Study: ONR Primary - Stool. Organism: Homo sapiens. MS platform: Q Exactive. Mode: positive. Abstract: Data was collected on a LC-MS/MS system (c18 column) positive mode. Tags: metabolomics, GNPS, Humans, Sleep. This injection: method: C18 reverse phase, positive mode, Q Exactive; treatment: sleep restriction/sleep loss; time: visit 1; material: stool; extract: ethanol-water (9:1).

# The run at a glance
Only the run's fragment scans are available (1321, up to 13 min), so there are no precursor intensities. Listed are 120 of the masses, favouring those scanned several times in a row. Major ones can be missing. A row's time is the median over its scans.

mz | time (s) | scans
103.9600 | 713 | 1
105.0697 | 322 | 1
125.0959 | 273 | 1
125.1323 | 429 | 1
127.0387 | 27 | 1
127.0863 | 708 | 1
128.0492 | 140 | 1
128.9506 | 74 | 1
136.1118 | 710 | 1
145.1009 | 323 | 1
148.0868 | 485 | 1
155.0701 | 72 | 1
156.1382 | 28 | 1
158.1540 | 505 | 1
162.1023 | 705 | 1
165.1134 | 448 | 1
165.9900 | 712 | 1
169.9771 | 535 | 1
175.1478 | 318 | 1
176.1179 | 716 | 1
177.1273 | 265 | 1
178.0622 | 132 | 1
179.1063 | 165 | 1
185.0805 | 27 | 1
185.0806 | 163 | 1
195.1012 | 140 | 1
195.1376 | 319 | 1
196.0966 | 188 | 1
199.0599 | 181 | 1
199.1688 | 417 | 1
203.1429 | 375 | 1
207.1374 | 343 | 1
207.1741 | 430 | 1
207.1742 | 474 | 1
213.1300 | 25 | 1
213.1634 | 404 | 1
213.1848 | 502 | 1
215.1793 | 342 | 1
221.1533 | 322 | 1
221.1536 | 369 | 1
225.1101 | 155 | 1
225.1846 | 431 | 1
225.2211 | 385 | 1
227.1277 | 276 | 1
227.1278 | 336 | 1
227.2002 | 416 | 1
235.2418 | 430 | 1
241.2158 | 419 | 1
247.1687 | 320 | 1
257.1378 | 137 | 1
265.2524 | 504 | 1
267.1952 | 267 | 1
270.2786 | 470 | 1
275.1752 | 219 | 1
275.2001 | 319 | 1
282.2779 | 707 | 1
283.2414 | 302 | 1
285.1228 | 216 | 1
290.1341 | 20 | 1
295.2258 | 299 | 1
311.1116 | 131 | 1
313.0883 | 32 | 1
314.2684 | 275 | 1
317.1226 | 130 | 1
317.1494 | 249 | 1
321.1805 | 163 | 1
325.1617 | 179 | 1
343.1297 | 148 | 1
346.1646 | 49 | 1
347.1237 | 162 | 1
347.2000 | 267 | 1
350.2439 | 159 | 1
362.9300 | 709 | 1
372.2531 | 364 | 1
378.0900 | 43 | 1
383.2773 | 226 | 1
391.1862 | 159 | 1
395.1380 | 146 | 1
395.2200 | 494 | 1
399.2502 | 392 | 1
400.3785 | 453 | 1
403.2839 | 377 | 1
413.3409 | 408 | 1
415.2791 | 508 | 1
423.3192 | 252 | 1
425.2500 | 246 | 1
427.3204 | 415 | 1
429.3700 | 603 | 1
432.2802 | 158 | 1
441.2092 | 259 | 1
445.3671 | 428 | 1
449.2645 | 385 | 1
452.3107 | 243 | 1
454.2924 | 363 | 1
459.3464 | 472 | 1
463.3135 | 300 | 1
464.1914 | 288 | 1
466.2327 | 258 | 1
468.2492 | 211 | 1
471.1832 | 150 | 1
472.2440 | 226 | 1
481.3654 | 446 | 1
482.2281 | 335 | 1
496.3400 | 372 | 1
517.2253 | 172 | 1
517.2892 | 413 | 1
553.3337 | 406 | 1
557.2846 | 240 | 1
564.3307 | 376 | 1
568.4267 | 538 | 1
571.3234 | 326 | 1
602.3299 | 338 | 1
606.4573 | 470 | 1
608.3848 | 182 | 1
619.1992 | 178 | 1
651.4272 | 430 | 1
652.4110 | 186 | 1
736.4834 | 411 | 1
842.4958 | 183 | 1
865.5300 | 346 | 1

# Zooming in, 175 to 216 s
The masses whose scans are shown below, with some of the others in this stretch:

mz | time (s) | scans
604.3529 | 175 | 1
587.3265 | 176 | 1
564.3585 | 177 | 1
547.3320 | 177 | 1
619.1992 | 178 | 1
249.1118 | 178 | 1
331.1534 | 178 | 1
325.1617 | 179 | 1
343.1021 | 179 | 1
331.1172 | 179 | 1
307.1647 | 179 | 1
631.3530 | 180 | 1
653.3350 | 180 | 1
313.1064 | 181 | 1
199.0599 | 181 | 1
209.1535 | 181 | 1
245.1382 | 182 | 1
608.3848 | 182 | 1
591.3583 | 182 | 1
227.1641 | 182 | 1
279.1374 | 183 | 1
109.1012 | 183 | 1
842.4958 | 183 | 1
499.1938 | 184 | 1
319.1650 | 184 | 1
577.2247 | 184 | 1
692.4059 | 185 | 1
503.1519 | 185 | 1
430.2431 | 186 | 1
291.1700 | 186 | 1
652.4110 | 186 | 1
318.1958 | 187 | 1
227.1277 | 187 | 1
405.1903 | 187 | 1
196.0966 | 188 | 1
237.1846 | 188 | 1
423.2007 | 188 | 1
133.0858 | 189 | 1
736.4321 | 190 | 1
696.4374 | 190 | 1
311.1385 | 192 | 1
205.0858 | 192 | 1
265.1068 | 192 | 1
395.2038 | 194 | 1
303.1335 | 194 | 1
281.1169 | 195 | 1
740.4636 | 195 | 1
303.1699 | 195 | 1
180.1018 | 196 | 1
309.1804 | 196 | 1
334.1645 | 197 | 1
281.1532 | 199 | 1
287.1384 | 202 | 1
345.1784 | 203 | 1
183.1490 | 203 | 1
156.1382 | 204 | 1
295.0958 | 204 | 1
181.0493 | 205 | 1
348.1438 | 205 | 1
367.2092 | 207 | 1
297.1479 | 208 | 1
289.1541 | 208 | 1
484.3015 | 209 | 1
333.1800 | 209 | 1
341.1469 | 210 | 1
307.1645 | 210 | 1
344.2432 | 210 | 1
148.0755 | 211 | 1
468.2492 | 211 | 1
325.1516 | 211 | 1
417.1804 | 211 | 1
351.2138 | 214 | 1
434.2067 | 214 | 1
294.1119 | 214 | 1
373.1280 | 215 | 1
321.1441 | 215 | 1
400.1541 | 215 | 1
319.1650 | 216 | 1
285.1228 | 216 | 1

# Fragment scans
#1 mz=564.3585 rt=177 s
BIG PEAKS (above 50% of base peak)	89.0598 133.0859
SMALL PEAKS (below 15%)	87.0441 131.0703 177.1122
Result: dodecaethylene glycol, C24H50O13, [M+NH4]+, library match (level 2). SMILES OCCOCCOCCOCCOCCOCCOCCOCCOCCOCCOCCOCCO. Compound class: Organooxygen compounds.
Peak formulas, by exact mass: 177.1122 C8H17O4+ (*CCOCCOCCOCCO); 133.0859 C6H13O3+ (*CCOCCOCCO); 131.0703 C6H11O3+; 89.0598 C4H9O2+ (*CCOCCO); 87.0441 C4H7O2+

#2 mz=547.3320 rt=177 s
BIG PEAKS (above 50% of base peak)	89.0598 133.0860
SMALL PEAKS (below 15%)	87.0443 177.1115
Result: Elutes with scan 1, and together they fit one molecule, C24H50O13, as [M+NH4]+ there and [M+H]+ here. [M+H]+ of C24H50O13; probably dodecaethylene glycol, OCCOCCOCCOCCOCCOCCOCCOCCOCCOCCOCCOCCO or a near isomer. (p = 0.82). Likely class: Organooxygen compounds.
Peak formulas, by exact mass: 177.1115 C8H17O4+; 133.0860 C6H13O3+; 89.0598 C4H9O2+; 87.0443 C4H7O2+
Candidates for C24H50O13 [M+H]+, with the chance of each: dodecaethylene glycol, OCCOCCOCCOCCOCCOCCOCCOCCOCCOCCOCCOCCO, p=0.49; other, p=0.51

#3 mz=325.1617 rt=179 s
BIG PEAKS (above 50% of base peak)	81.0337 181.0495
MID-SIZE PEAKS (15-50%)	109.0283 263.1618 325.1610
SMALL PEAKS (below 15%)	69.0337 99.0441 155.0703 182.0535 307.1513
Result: Best ion formula, uncertain: C15H26NaO6+. This ion alone may not settle the call. (p = 0.63).
Peak formulas, by exact mass: 325.1610 C15H26NaO6+ precursor; 307.1513 C15H24NaO5+ (H2O lost); 263.1618 C14H24NaO3+ (CH2O3 lost); 155.0703 C8H11O3+; 109.0283 C6H5O2+; 99.0441 C5H7O2+; 81.0337 C5H5O+; 69.0337 C4H5O+

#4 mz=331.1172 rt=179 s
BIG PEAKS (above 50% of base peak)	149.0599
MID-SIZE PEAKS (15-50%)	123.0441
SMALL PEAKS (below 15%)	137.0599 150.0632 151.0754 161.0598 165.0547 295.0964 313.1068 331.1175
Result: Likely formula C18H18O6 ([M+H]+, ion C18H19O6+). (p = 0.98). Likely class: Furanoid lignans.
Peak formulas, by exact mass: 331.1175 C18H19O6+ precursor; 313.1068 C18H17O5+ (H2O lost); 295.0964 C18H15O4+ (2 H2O lost); 165.0547 C9H9O3+; 161.0598 C10H9O2+; 151.0754 C9H11O2+; 149.0599 C9H9O2+; 137.0599 C8H9O2+; 123.0441 C7H7O2+
Candidates for C18H18O6 [M+H]+, with the chance of each: 3,4-bis[(3,4-dihydroxyphenyl)methyl]oxolan-2-one, O=C1OCC(Cc2ccc(O)c(O)c2)C1Cc1ccc(O)c(O)c1, p=0.13; O=C1OCC(Cc2cc(O)cc(O)c2)C1Cc1cc(O)cc(O)c1 (in silico), p=0.06; other, p=0.81

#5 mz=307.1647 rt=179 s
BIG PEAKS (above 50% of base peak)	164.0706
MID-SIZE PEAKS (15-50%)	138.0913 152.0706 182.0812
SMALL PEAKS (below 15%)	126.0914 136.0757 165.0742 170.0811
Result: Ion formula C16H23N2O4+; adduct and structure open. (p = 0.99).
Peak formulas, by exact mass: 182.0812 C9H12NO3+; 170.0811 C8H12NO3+; 164.0706 C9H10NO2+; 152.0706 C8H10NO2+; 138.0913 C8H12NO+; 136.0757 C8H10NO+; 126.0914 C7H12NO+

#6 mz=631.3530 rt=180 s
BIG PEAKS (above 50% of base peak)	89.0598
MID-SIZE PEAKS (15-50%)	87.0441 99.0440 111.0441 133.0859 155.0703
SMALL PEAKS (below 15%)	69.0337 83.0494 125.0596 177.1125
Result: Ion formula C28H55O15+; adduct and structure open. (p = 0.93).
Peak formulas, by exact mass: 177.1125 C8H17O4+; 155.0703 C8H11O3+; 133.0859 C6H13O3+; 125.0596 C7H9O2+; 111.0441 C6H7O2+; 99.0440 C5H7O2+; 89.0598 C4H9O2+; 87.0441 C4H7O2+; 83.0494 C5H7O+; 69.0337 C4H5O+

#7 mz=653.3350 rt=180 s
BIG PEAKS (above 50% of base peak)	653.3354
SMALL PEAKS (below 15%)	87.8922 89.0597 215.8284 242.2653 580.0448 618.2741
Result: Ion formula C28H54NaO15+; adduct and structure open. This ion alone may not settle the call.

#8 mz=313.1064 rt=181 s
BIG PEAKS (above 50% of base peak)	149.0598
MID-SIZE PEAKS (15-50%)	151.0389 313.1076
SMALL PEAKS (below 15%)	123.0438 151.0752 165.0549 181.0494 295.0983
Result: Comes out with scan 4, and together they fit one molecule, C18H18O6, as [M+H]+ there and [M+H-H2O]+ here. So this ion is probably C18H17O5+.
Peak formulas, by exact mass: 313.1076 C18H17O5+ precursor; 181.0494 C9H9O4+; 165.0549 C9H9O3+; 151.0389 C8H7O3+; 149.0598 C9H9O2+; 123.0438 C7H7O2+

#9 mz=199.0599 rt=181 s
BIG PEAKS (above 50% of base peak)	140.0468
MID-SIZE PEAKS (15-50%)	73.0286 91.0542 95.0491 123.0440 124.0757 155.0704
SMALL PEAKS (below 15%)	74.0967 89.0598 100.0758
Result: Tentatively Syringic acid, COc1cc(C(=O)O)cc(OC)c1O (C9H10O5, [M+H]+). (p = 0.55). Likely class: Benzene and substituted derivatives.
Peak formulas, by exact mass: 155.0704 C8H11O3+ (CO2 lost); 140.0468 C7H8O3+•; 123.0440 C7H7O2+ (C2H4O3 lost); 95.0491 C6H7O+; 91.0542 C7H7+; 73.0286 C3H5O2+
Candidates for C9H10O5 [M+H]+, with the chance of each: Syringic acid, COc1cc(C(=O)O)cc(OC)c1O, p=0.55; 3-Hydroxy-4,5-dimethoxybenzoic acid, COc1cc(C(=O)O)cc(O)c1OC, p=0.05; other, p=0.40

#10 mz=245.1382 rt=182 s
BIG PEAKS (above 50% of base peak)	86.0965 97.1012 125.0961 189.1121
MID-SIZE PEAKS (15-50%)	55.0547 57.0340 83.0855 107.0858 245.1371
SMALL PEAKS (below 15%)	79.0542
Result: Losses from the precursor: C6H10O5 to 83.0855. Low-mass fragments fit 125.0961 C8H13O+, 107.0858 C8H11+, 97.1012 C7H13+, 86.0965 C5H12N+, 83.0855 C6H11+, 79.0542 C6H7+, 57.0340 C3H5O+, 55.0547 C4H7+. Commonly read as 86.0965 (leucine or isoleucine immonium), though other structures fit.

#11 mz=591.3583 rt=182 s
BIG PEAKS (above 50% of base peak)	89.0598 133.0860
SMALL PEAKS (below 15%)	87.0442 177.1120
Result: C26H54O14, seen as [M+H]+. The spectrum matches HO-PEG13-OH, OCCOCCOCCOCCOCCOCCOCCOCCOCCOCCOCCOCCOCCO (MSI level 2).
Peak formulas, by exact mass: 177.1120 C8H17O4+ (*CCOCCOCCOCCO); 133.0860 C6H13O3+ (*CCOCCOCCO); 89.0598 C4H9O2+ (*CCOCCO); 87.0442 C4H7O2+

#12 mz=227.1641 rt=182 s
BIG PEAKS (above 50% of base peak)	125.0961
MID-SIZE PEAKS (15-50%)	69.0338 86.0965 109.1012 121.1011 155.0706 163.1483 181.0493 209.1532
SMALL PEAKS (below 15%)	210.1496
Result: Formula only (level 4): ion C13H23O3+; adduct uncertain.
Peak formulas, by exact mass: 209.1532 C13H21O2+ (H2O lost); 163.1483 C12H19+ (CH2O2 + H2O lost); 155.0706 C8H11O3+ (C5H12 lost); 125.0961 C8H13O+; 121.1011 C9H13+; 109.1012 C8H13+; 69.0338 C4H5O+

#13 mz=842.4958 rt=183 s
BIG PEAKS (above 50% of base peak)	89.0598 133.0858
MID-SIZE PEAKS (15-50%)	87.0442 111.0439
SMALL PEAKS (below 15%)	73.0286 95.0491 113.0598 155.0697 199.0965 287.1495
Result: Low-mass fragments fit 133.0858 C6H13O3+, 113.0598 C6H9O2+, 111.0439 C6H7O2+, 95.0491 C6H7O+, 89.0598 C4H9O2+, 87.0442 C4H7O2+, 73.0286 C3H5O2+. Commonly read as 133.0858 (polyethylene glycol unit), 89.0598 (polyethylene glycol unit), though other structures fit.

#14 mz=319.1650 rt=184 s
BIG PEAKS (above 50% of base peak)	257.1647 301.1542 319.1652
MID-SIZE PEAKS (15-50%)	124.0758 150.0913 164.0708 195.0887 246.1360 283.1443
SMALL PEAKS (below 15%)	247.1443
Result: Likely formula C17H22N2O4 ([M+H]+, ion C17H23N2O4+). (p = 0.91).
Peak formulas, by exact mass: 319.1652 C17H23N2O4+ precursor; 301.1542 C17H21N2O3+ (H2O lost); 283.1443 C17H19N2O2+ (2 H2O lost); 257.1647 C16H21N2O+ (CH2O3 lost); 247.1443 C14H19N2O2+ (C3H4O2 lost); 246.1360 C14H18N2O2+•; 195.0887 C10H13NO3+•; 164.0708 C9H10NO2+; 150.0913 C9H12NO+; 124.0758 C7H10NO+

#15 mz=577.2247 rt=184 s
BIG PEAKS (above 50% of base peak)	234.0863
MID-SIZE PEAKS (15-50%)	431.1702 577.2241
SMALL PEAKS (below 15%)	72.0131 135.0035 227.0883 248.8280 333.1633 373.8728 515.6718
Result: Best ion formula, uncertain: C27H38NaO12+. (p = 0.79).
Peak formulas, by exact mass: 577.2241 C27H38NaO12+ precursor; 431.1702 C23H27O8+; 234.0863 C11H15NaO4+•; 227.0883 C9H16NaO5+
Candidates for C27H38O12 [M+Na]+, with the chance of each: COc1cc(C(O)C(CO)Oc2c(CO)cc(CCCO)cc2OC)ccc1OC1OC(C)C(O)C(O)C1O, p=0.10; COc1cc(C(O)C(CO)Oc2c(OC)cc(CCCO)cc2OC)ccc1OC1OC(C)C(O)C(O)C1O, p=0.07; other, p=0.83

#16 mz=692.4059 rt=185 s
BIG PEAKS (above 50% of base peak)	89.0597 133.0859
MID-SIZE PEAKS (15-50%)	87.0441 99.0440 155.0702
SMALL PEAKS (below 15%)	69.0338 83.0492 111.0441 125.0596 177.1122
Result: Likely formula C30H58O16 ([M+NH4]+, ion C30H62NO16+). (p = 0.97).
Peak formulas, by exact mass: 177.1122 C8H17O4+; 155.0702 C8H11O3+; 133.0859 C6H13O3+; 125.0596 C7H9O2+; 111.0441 C6H7O2+; 99.0440 C5H7O2+; 89.0597 C4H9O2+; 87.0441 C4H7O2+; 83.0492 C5H7O+; 69.0338 C4H5O+

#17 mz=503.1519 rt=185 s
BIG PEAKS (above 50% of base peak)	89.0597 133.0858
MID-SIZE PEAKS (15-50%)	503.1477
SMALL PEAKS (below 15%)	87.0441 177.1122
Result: Best ion formula, uncertain: C23H28NaO11+. This ion alone may not settle the call. (p = 0.65).
Peak formulas, by exact mass: 503.1477 C23H28NaO11+ precursor; 177.1122 C8H17O4+; 133.0858 C6H13O3+; 89.0597 C4H9O2+; 87.0441 C4H7O2+

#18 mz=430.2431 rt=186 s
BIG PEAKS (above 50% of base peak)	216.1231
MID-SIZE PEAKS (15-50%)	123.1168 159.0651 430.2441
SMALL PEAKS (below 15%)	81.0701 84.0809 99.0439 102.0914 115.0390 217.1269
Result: Ion formula C21H36NO8+; adduct and structure open. (p = 0.99). Likely class: Carboxylic acids and derivatives.
Peak formulas, by exact mass: 430.2441 C21H36NO8+ precursor; 216.1231 C10H18NO4+; 159.0651 C7H11O4+; 123.1168 C9H15+; 115.0390 C5H7O3+; 102.0914 C5H12NO+; 99.0439 C5H7O2+; 84.0809 C5H10N+; 81.0701 C6H9+

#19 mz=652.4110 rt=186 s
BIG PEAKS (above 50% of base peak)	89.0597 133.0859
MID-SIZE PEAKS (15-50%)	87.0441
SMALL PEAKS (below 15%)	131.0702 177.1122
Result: C28H58O15, [M+NH4]+: HO-PEG14-OH or an isomer (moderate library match). OCCOCCOCCOCCOCCOCCOCCOCCOCCOCCOCCOCCOCCOCCO.
Peak formulas, by exact mass: 177.1122 C8H17O4+; 133.0859 C6H13O3+; 131.0702 C6H11O3+; 89.0597 C4H9O2+; 87.0441 C4H7O2+

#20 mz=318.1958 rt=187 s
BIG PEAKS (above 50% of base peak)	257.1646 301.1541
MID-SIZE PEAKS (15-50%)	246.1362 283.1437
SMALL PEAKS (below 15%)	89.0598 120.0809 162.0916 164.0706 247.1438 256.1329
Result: Low-mass fragments fit 120.0809 C8H10N+, 89.0598 C4H9O2+.

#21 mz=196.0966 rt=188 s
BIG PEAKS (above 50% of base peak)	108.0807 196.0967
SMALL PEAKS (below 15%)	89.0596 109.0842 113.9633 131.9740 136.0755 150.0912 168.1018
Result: Likely formula C10H13NO3 ([M+H]+, ion C10H14NO3+). (p = 0.93).
Peak formulas, by exact mass: 196.0967 C10H14NO3+ precursor; 168.1018 C9H14NO2+ (CO lost); 150.0912 C9H12NO+ (CH2O2 lost); 136.0755 C8H10NO+ (C2H4O2 lost); 108.0807 C7H10N+ (C3H4O3 lost); 89.0596 C4H9O2+
Candidates for C10H13NO3 [M+H]+, with the chance of each: 3-(5-formyl-2,4-dimethyl-1H-pyrrol-3-yl)propanoic acid, Cc1[nH]c(C=O)c(C)c1CCC(=O)O, p=0.47; 3-(2-formyl-4,5-dimethyl-1H-pyrrol-3-yl)propanoic acid, Cc1[nH]c(C=O)c(CCC(=O)O)c1C, p=0.04; 3-(4-ethyl-5-formyl-1H-pyrrol-3-yl)propanoic acid, CCc1c(CCC(=O)O)c[nH]c1C=O, p=0.03; 3-(3-formyl-2,4-dimethylpyrrol-1-yl)propanoic acid, Cc1cn(CCC(=O)O)c(C)c1C=O, p=0.03; other, p=0.43

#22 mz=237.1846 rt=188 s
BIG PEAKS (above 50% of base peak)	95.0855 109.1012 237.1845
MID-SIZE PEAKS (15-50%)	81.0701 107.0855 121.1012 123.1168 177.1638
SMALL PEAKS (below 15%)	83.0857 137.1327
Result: Likely formula C15H24O2 ([M+H]+, ion C15H25O2+). (p = 0.86).
Peak formulas, by exact mass: 237.1845 C15H25O2+ precursor; 177.1638 C13H21+ (C2H4O2 lost); 137.1327 C10H17+; 123.1168 C9H15+; 121.1012 C9H13+; 109.1012 C8H13+; 107.0855 C8H11+; 95.0855 C7H11+; 83.0857 C6H11+; 81.0701 C6H9+

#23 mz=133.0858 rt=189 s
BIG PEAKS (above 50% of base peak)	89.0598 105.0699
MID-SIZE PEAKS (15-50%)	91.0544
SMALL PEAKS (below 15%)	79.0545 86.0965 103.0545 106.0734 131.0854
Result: Ion formula C6H13O3+; adduct and structure open. Possibly formed in the source.

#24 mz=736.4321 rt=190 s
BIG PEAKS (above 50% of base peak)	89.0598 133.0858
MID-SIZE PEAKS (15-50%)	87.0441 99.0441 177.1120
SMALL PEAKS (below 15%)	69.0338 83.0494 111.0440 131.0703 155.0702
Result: Likely formula C32H62O17 ([M+NH4]+, ion C32H66NO17+). (p = 0.88).
Peak formulas, by exact mass: 177.1120 C8H17O4+; 155.0702 C8H11O3+; 133.0858 C6H13O3+; 131.0703 C6H11O3+; 111.0440 C6H7O2+; 99.0441 C5H7O2+; 89.0598 C4H9O2+; 87.0441 C4H7O2+; 83.0494 C5H7O+; 69.0338 C4H5O+
Candidates for C32H62O17 [M+NH4]+, with the chance of each: OCCOCCOCCOCCOCCOCCOCCOC1COC2C(OCCOCCOCCOCCOCCOCCO)COC12 (in silico), p=0.12; other, p=0.88

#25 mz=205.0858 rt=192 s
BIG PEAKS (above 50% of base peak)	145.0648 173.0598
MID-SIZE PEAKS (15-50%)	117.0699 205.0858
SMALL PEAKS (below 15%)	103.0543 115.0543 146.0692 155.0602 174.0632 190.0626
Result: Ion formula C12H13O3+; adduct and structure open. (p = 1.00). Likely class: Naphthalenes.
Peak formulas, by exact mass: 205.0858 C12H13O3+ precursor; 173.0598 C11H9O2+ (CH4O lost); 145.0648 C10H9O+ (C2H4O2 lost); 117.0699 C9H9+ (C3H4O3 lost); 115.0543 C9H7+ (C3H6O3 lost); 103.0543 C8H7+

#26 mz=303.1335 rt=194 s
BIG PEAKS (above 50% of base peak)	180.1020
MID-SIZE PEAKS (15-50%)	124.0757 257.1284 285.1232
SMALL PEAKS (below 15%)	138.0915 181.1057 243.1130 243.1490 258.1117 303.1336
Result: Likely formula C16H18N2O4 ([M+H]+, ion C16H19N2O4+). (p = 0.89).
Peak formulas, by exact mass: 303.1336 C16H19N2O4+ precursor; 285.1232 C16H17N2O3+ (H2O lost); 258.1117 C15H16NO3+ (CH3NO lost); 257.1284 C15H17N2O2+ (CH2O2 lost); 243.1130 C14H15N2O2+ (C2H4O2 lost); 180.1020 C10H14NO2+; 138.0915 C8H12NO+; 124.0757 C7H10NO+
Candidates for C16H18N2O4 [M+H]+, with the chance of each: C=CC1=C(C)C(=CC2=C(C)C(CCC(=O)O)C(=O)N2)NC1=O, p=0.17; other, p=0.83

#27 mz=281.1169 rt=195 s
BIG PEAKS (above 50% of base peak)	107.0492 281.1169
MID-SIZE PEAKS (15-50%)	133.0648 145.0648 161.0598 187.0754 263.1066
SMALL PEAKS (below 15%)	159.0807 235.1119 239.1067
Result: Ion formula C18H17O3+; adduct and structure open. (p = 1.00).
Peak formulas, by exact mass: 281.1169 C18H17O3+ precursor; 263.1066 C18H15O2+ (H2O lost); 239.1067 C16H15O2+ (C2H2O lost); 235.1119 C17H15O+ (CH2O2 lost); 187.0754 C12H11O2+ (C6H6O lost); 161.0598 C10H9O2+; 159.0807 C11H11O+; 145.0648 C10H9O+; 133.0648 C9H9O+; 107.0492 C7H7O+

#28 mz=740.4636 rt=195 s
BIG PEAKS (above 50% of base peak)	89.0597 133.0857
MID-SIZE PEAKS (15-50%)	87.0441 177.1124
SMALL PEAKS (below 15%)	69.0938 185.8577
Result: [M+NH4]+ of C32H66O17: HO-PEG16-OH, OCCOCCOCCOCCOCCOCCOCCOCCOCCOCCOCCOCCOCCOCCOCCOCCO, or an isomer much like it. (p = 0.91). Likely class: Organooxygen compounds.
Peak formulas, by exact mass: 177.1124 C8H17O4+; 133.0857 C6H13O3+; 89.0597 C4H9O2+; 87.0441 C4H7O2+
Candidates for C32H66O17 [M+NH4]+, with the chance of each: HO-PEG16-OH, OCCOCCOCCOCCOCCOCCOCCOCCOCCOCCOCCOCCOCCOCCOCCOCCO, p=0.50; other, p=0.50

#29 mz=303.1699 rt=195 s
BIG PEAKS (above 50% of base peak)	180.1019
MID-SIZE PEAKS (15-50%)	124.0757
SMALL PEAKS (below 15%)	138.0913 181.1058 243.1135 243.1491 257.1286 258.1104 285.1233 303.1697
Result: Best ion formula, uncertain: C17H23N2O3+. (p = 0.75).
Peak formulas, by exact mass: 303.1697 C17H23N2O3+ precursor; 257.1286 C15H17N2O2+ (C2H6O lost); 243.1491 C15H19N2O+ (C2H4O2 lost); 180.1019 C10H14NO2+; 138.0913 C8H12NO+; 124.0757 C7H10NO+

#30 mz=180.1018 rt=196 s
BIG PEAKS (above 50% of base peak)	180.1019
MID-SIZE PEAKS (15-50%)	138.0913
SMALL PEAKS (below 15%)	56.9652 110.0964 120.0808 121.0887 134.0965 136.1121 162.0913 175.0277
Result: Ion formula C10H14NO2+; adduct and structure open. (p = 0.99).
Peak formulas, by exact mass: 180.1019 C10H14NO2+ precursor; 162.0913 C10H12NO+ (H2O lost); 138.0913 C8H12NO+ (C2H2O lost); 136.1121 C9H14N+ (CO2 lost); 134.0965 C9H12N+ (CH2O2 lost); 121.0887 C8H11N+•; 120.0808 C8H10N+ (C2H4O2 lost); 110.0964 C7H12N+ (C3H2O2 lost)

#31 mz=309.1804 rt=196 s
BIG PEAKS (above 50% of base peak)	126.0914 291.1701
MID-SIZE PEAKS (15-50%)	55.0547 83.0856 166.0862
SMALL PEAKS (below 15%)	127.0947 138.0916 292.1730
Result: Best ion formula, uncertain: C16H25N2O4+. This ion alone may not settle the call. (p = 0.72).
Peak formulas, by exact mass: 291.1701 C16H23N2O3+ (H2O lost); 166.0862 C9H12NO2+; 126.0914 C7H12NO+; 83.0856 C6H11+; 55.0547 C4H7+

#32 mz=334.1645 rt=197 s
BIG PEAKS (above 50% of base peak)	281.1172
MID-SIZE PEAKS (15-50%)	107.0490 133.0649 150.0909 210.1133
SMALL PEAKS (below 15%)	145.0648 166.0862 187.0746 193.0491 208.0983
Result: Ion formula C18H24NO5+; adduct and structure open. (p = 1.00).
Peak formulas, by exact mass: 281.1172 C18H17O3+ (2 H2O + NH3 lost); 210.1133 C11H16NO3+; 193.0491 C10H9O4+; 187.0746 C12H11O2+; 166.0862 C9H12NO2+; 150.0909 C9H12NO+; 145.0648 C10H9O+; 133.0649 C9H9O+; 107.0490 C7H7O+

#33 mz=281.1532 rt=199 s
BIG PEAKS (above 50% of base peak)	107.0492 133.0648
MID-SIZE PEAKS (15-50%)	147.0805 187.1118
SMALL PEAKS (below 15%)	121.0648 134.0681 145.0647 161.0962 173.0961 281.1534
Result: Ion formula C19H21O2+; adduct and structure open. (p = 0.98).
Peak formulas, by exact mass: 281.1534 C19H21O2+ precursor; 187.1118 C13H15O+ (C6H6O lost); 173.0961 C12H13O+; 161.0962 C11H13O+; 147.0805 C10H11O+; 145.0647 C10H9O+; 133.0648 C9H9O+; 121.0648 C8H9O+; 107.0492 C7H7O+

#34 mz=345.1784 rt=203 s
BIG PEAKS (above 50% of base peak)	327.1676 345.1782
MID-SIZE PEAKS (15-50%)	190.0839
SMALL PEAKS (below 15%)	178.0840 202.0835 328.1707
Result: Losses from the precursor: H2O to 327.1676. Formula candidates: C17H26N2NaO4+, score 0.17.

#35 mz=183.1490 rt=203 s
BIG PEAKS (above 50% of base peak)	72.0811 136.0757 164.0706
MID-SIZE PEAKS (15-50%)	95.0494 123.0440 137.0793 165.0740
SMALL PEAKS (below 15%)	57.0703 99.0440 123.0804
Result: Ion formula C10H19N2O+; adduct and structure open. Much of the strong signal is not assigned to this ion.

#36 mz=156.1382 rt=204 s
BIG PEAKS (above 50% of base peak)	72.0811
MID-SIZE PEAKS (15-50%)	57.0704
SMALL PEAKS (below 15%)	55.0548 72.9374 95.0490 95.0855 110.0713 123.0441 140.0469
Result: Ion formula C9H18NO+; adduct and structure open. (p = 0.99).
Peak formulas, by exact mass: 95.0855 C7H11+ (C2H7NO lost); 72.0811 C4H10N+ (C5H8O lost); 57.0704 C4H9+ (C5H9NO lost); 55.0548 C4H7+

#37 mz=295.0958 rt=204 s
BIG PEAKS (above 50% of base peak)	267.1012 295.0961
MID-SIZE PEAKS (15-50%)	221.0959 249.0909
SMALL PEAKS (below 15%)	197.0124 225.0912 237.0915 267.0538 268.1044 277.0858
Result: Ion formula C18H15O4+; adduct and structure open. (p = 1.00).
Peak formulas, by exact mass: 295.0961 C18H15O4+ precursor; 277.0858 C18H13O3+ (H2O lost); 267.1012 C17H15O3+ (CO lost); 249.0909 C17H13O2+ (CH2O2 lost); 237.0915 C16H13O2+ (C2H2O2 lost); 225.0912 C15H13O2+ (C3H2O2 lost); 221.0959 C16H13O+ (C2H2O3 lost)

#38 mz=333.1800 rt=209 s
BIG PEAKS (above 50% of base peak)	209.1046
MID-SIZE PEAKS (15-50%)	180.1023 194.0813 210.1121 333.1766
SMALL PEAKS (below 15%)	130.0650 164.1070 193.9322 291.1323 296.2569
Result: Formula candidates: C18H25N2O4+, score 0.82. The first would be C18H24N2O4 as [M+H]+. Under C18H25N2O4+: peaks explained: 210.1121 C11H16NO3+, 194.0813 C10H12NO3+, 180.1023 C10H14NO2+, 164.1070 C10H14NO+, 130.0650 C9H8N+.

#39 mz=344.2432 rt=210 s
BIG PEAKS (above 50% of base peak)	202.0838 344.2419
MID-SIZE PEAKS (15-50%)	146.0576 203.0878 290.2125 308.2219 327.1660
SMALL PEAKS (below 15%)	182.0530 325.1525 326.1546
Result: Ion formula C18H34NO5+; adduct and structure open. A better scan would help confirm this. (p = 0.93).
Peak formulas, by exact mass: 344.2419 C18H34NO5+ precursor; 308.2219 C18H30NO3+ (2 H2O lost)

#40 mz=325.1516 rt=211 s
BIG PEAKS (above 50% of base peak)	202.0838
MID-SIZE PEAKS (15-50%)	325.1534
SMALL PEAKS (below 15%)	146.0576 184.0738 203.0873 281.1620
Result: Likely formula C17H22N2O3 ([M+Na]+, ion C17H22N2NaO3+). (p = 0.73).
Peak formulas, by exact mass: 325.1534 C17H22N2NaO3+ precursor; 281.1620 C16H22N2NaO+ (CO2 lost); 202.0838 C10H13NNaO2+; 146.0576 C7H9NNaO+

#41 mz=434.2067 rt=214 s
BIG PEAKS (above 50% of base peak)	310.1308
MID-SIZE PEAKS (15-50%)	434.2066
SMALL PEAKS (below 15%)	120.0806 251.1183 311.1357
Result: Best ion formula, uncertain: C25H28N3O4+. This ion alone may not settle the call. (p = 0.83).
Peak formulas, by exact mass: 434.2066 C25H28N3O4+ precursor; 310.1308 C18H18N2O3+•

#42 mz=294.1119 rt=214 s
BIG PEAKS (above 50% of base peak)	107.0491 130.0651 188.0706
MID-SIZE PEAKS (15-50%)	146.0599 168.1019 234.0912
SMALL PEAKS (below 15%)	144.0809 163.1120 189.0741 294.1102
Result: Likely formula C18H15NO3 ([M+H]+, ion C18H16NO3+). (p = 0.80).
Peak formulas, by exact mass: 294.1102 C18H16NO3+ precursor; 234.0912 C16H12NO+ (C2H4O2 lost); 188.0706 C11H10NO2+; 146.0599 C9H8NO+; 144.0809 C10H10N+; 130.0651 C9H8N+; 107.0491 C7H7O+

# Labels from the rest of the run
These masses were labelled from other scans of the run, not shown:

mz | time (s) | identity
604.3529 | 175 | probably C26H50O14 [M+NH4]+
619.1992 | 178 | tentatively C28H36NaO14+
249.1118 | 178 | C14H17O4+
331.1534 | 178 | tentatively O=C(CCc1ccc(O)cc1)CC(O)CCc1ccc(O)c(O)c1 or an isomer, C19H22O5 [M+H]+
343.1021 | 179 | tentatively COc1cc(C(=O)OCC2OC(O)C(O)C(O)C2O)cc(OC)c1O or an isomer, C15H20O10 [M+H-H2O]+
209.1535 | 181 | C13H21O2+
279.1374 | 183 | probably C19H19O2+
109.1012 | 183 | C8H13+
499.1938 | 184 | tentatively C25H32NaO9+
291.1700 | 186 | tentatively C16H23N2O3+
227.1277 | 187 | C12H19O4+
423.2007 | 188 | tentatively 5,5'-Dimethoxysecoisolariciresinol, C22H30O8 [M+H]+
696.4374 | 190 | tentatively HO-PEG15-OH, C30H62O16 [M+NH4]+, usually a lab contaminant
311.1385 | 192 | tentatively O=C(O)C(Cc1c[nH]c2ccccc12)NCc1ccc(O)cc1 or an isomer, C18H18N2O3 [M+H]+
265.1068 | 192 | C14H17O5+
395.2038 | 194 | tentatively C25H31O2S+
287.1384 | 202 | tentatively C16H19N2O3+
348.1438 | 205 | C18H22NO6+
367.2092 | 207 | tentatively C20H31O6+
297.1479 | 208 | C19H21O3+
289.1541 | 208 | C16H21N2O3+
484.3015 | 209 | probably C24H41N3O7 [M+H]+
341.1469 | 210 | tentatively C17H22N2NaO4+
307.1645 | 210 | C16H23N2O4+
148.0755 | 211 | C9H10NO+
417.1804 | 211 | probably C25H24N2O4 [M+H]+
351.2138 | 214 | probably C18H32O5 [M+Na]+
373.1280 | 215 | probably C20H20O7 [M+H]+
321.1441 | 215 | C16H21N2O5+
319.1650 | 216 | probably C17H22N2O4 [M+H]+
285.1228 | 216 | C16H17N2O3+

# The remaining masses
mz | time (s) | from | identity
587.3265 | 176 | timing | probably [M+H]+ of the molecule that gives 604.3529 (C26H50O14)
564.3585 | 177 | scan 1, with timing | probably [M+NH4]+ of the molecule that gives 547.3320 (likely dodecaethylene glycol or an isomer), usually a lab contaminant
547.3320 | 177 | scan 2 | likely dodecaethylene glycol or an isomer, C24H50O13 [M+H]+, usually a lab contaminant
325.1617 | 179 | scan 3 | tentatively C15H26NaO6+
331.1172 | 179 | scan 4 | probably C18H18O6 [M+H]+
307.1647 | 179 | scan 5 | C16H23N2O4+
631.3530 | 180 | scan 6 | C28H55O15+, in a PEG-type series, so probably a contaminant
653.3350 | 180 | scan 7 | probably C28H54NaO15+
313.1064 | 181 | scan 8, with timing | probably [M+H-H2O]+ of the molecule that gives 331.1172 (C18H18O6)
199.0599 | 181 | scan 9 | tentatively Syringic acid, C9H10O5 [M+H]+
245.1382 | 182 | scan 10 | not assigned
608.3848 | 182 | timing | probably [M+NH4]+ of the molecule that gives 591.3583 (putatively HO-PEG13-OH), usually a lab contaminant
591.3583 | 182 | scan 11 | putatively HO-PEG13-OH, C26H54O14 [M+H]+, usually a lab contaminant
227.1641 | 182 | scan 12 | C13H23O3+
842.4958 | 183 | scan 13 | not assigned
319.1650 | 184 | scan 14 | probably C17H22N2O4 [M+H]+
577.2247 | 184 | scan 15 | tentatively C27H38NaO12+
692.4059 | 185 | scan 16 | probably C30H58O16 [M+NH4]+
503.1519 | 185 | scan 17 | tentatively C23H28NaO11+
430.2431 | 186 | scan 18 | C21H36NO8+
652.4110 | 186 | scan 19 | tentatively HO-PEG14-OH or an isomer, C28H58O15 [M+NH4]+, usually a lab contaminant
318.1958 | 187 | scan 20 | not assigned
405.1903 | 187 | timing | probably [M+H-H2O]+ of the molecule that gives 423.2007 (tentatively 5,5'-Dimethoxysecoisolariciresinol)
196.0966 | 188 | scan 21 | probably C10H13NO3 [M+H]+
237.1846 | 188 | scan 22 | probably C15H24O2 [M+H]+
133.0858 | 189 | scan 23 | probably C6H13O3+
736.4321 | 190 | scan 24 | probably C32H62O17 [M+NH4]+
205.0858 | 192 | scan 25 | C12H13O3+
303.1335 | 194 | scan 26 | probably C16H18N2O4 [M+H]+
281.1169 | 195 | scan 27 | C18H17O3+
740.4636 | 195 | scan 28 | HO-PEG16-OH or an isomer, C32H66O17 [M+NH4]+, usually a lab contaminant
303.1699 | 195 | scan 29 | tentatively C17H23N2O3+
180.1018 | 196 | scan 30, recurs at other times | C10H14NO2+ (perhaps background, or a peak's tail)
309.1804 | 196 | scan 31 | tentatively C16H25N2O4+
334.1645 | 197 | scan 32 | C18H24NO5+
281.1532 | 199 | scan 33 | C19H21O2+
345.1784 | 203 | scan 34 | not assigned
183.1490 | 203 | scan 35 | probably C10H19N2O+ (the spectrum may be mixed)
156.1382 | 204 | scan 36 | C9H18NO+
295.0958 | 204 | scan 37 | C18H15O4+
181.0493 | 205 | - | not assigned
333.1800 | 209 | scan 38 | not assigned
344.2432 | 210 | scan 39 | probably C18H34NO5+
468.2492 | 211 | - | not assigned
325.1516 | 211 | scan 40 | probably C17H22N2O3 [M+Na]+
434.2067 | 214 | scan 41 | tentatively C25H28N3O4+
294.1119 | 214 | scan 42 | probably C18H15NO3 [M+H]+
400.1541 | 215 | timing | probably [M+H-NH3]+ of the molecule that gives 417.1804 (C25H24N2O4)

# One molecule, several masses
- At 175 s, 2 masses probably come from one molecule, C26H50O14: 604.3529 [M+NH4]+ and 587.3265 [M+H]+.
- At 177 s, 2 masses probably come from one molecule, likely dodecaethylene glycol or an isomer (C24H50O13), usually a lab contaminant: 547.3320 [M+H]+ and 564.3585 [M+NH4]+.
- At 179 s, 2 masses probably come from one molecule, C18H18O6: 331.1172 [M+H]+ and 313.1064 [M+H-H2O]+.
- At 182 s, 2 masses probably come from one molecule, putatively HO-PEG13-OH (C26H54O14), usually a lab contaminant: 591.3583 [M+H]+ and 608.3848 [M+NH4]+.
- At 188 s, 2 masses probably come from one molecule, tentatively 5,5'-Dimethoxysecoisolariciresinol (C22H30O8): 423.2007 [M+H]+ and 405.1903 [M+H-H2O]+.
- At 211 s, 2 masses probably come from one molecule, C25H24N2O4: 417.1804 [M+H]+ and 400.1541 [M+H-NH3]+.